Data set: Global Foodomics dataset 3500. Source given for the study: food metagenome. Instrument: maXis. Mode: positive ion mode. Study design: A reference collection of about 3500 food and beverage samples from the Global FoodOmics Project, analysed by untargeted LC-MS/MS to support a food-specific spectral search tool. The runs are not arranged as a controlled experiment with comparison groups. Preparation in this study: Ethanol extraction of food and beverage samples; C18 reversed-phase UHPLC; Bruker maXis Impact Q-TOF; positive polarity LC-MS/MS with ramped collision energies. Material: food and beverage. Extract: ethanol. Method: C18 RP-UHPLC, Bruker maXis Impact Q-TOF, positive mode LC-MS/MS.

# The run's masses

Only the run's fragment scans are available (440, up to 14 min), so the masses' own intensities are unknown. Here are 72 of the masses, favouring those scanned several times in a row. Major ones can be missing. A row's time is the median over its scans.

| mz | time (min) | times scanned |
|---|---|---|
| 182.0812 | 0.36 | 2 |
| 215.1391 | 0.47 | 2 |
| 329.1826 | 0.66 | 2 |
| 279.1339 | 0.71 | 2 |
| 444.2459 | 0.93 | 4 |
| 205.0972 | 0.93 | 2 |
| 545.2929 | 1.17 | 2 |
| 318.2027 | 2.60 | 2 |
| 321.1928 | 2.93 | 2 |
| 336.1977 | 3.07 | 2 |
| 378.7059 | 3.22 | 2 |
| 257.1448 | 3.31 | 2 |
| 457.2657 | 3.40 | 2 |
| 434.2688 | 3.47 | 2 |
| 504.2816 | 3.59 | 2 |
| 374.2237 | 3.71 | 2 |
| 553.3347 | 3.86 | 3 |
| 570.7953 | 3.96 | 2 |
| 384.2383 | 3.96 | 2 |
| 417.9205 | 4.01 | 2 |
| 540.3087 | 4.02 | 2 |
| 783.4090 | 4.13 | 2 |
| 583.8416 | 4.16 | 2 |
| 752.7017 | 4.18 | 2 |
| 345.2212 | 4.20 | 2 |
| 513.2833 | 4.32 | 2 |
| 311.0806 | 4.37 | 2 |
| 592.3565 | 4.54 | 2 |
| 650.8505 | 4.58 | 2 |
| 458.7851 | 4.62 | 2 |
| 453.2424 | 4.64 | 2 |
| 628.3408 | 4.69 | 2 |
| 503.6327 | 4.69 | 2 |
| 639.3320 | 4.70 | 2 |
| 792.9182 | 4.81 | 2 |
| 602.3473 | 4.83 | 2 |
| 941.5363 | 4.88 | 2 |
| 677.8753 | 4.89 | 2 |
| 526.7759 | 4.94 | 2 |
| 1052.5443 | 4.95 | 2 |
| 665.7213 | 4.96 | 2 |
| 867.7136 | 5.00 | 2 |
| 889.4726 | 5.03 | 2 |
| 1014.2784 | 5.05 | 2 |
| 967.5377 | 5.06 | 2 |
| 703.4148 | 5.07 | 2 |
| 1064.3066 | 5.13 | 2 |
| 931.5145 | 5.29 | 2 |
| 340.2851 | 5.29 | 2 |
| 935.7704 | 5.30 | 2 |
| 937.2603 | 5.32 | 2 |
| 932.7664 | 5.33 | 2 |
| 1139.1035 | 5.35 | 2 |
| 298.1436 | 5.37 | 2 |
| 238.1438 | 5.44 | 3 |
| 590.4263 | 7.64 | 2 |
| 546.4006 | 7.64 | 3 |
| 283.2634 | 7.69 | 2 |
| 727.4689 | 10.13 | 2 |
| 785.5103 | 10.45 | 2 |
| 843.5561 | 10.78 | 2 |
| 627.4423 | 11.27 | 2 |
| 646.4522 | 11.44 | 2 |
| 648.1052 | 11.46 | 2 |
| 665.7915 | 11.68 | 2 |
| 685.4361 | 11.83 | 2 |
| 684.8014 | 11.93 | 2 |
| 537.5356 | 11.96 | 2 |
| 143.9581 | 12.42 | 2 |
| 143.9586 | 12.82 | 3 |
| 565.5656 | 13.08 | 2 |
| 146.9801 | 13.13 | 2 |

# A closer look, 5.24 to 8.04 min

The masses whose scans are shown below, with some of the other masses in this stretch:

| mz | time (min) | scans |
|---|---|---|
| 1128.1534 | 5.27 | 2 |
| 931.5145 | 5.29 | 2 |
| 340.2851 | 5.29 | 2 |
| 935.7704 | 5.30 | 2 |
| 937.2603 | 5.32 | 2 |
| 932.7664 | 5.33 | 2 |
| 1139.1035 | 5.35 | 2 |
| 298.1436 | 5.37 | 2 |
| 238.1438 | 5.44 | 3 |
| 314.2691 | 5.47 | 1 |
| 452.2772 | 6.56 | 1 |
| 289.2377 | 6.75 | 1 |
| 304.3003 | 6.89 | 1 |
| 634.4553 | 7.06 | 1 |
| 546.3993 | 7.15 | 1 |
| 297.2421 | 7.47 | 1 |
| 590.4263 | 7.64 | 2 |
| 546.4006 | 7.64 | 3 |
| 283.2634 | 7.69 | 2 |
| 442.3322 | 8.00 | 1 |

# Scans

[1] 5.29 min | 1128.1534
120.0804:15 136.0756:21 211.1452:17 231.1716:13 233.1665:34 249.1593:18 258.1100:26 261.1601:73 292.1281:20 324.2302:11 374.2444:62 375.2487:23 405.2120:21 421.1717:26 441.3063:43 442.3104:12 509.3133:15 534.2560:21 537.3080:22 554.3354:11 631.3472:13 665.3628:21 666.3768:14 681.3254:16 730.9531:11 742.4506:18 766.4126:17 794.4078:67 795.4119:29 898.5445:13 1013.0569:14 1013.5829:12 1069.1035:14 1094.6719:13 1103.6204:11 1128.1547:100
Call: Low-mass fragments fit 136.0756 C8H10NO+, 120.0804 C8H10N+. Often a marker: 136.0756 (tyrosine immonium), 120.0804 (phenylalanine immonium); isomers are possible.

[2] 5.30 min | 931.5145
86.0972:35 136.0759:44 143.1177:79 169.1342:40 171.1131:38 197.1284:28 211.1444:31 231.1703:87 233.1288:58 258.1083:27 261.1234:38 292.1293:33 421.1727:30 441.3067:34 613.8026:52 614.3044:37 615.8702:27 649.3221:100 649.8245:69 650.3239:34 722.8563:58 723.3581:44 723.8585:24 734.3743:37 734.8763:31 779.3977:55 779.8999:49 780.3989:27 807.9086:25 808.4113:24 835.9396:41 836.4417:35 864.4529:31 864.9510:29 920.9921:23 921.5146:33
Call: Low-mass fragments fit 171.1131 C8H15N2O2+, 169.1342 C9H17N2O+, 136.0759 C8H10NO+. Often a marker: 136.0759 (tyrosine immonium); isomers are possible.

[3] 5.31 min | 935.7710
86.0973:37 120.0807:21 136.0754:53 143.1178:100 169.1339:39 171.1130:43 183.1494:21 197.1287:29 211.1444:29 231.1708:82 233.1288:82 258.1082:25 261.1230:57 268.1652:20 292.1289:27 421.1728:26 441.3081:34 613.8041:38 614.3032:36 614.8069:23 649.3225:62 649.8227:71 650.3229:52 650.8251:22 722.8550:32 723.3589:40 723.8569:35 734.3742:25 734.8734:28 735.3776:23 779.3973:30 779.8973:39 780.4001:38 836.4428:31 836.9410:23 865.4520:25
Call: Low-mass fragments fit 171.1130 C8H15N2O2+, 169.1339 C9H17N2O+, 143.1178 C7H15N2O+, 120.0807 C8H10N+. Often a marker: 120.0807 (phenylalanine immonium); isomers are possible.

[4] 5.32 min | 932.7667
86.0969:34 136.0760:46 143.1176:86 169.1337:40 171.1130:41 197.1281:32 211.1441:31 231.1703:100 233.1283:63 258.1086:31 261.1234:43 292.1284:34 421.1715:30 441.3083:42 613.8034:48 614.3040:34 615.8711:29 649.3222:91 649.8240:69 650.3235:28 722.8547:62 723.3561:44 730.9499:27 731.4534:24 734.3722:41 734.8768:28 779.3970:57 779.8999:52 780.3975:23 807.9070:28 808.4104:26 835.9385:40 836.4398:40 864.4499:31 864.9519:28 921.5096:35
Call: Low-mass fragments fit 171.1130 C8H15N2O2+, 169.1337 C9H17N2O+, 136.0760 C8H10NO+, 86.0969 C5H12N+. Often a marker: 136.0760 (tyrosine immonium), 86.0969 (leucine or isoleucine immonium); isomers are possible.

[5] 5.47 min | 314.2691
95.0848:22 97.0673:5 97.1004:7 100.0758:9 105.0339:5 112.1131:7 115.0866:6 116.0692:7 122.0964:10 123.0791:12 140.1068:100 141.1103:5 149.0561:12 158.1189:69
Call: Ion C18H36NO3+, likely [M+H]+ of C18H35NO3; structure open. This scan alone may not settle the call. Confidence 0.79.
Peaks:
  140.1068: C8H14NO+
  122.0964: C8H12N+
  112.1131: C7H14N+
  105.0339: C7H5O+
  100.0758: C5H10NO+
  97.1004: C7H13+
  95.0848: C7H11+

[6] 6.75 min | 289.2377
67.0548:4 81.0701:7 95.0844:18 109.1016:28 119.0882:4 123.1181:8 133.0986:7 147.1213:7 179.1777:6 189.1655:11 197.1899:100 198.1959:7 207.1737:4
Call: Tentative formulas, best first: C16H33O4+, score 0.73. The first would be C16H32O4 as [M+H]+. Under C16H33O4+: peaks explained: 207.1737 C14H23O+, 197.1899 C13H25O+, 109.1016 C8H13+, 81.0701 C6H9+.

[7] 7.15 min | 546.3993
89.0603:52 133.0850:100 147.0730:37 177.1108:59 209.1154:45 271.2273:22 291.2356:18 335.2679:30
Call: Ion formula probably C29H56NO8+. This scan alone may not settle the call.

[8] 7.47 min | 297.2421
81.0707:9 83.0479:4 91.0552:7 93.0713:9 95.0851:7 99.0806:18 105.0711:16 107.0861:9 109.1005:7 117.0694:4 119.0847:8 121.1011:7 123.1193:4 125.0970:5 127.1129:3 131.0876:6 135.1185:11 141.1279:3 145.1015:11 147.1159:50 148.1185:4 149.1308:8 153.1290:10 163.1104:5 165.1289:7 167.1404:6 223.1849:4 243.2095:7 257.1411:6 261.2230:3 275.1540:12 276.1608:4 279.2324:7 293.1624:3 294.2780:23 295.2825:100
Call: Composition C18H33O3+; not identified further. Some main peaks are unassigned, so the spectrum may be mixed.

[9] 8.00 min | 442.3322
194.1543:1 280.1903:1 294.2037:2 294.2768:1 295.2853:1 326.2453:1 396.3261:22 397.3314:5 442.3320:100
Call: Ion formula probably C28H44NO3+. Confidence 0.90.
Peaks:
  442.3320: C28H44NO3+ precursor
  396.3261: C27H42NO+ (CH2O2 lost)
  280.1903: C16H26NO3+
  194.1543: C12H20NO+

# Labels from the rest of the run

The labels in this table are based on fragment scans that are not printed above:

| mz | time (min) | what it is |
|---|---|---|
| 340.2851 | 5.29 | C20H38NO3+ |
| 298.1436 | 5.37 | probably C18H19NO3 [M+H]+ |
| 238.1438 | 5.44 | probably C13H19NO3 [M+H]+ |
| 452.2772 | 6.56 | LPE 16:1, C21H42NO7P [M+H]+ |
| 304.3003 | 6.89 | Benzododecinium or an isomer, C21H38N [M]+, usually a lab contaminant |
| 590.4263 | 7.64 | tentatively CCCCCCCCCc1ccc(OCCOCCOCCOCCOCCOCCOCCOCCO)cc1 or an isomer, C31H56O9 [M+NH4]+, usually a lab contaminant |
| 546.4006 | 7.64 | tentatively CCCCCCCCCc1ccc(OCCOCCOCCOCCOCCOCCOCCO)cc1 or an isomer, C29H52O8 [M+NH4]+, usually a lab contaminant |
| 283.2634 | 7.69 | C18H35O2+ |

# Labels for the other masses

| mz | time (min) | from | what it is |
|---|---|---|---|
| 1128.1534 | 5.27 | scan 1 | unknown |
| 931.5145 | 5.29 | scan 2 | unknown |
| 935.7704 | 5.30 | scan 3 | unknown |
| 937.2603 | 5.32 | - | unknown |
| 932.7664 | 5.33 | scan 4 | unknown |
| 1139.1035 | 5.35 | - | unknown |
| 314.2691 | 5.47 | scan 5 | probably C18H35NO3 [M+H]+ |
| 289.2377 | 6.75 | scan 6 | unknown |
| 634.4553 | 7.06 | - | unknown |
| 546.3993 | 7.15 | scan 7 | tentatively C29H56NO8+ |
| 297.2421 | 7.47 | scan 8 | probably C18H33O3+ (the spectrum may be mixed) |
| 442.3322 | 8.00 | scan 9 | tentatively C28H44NO3+ |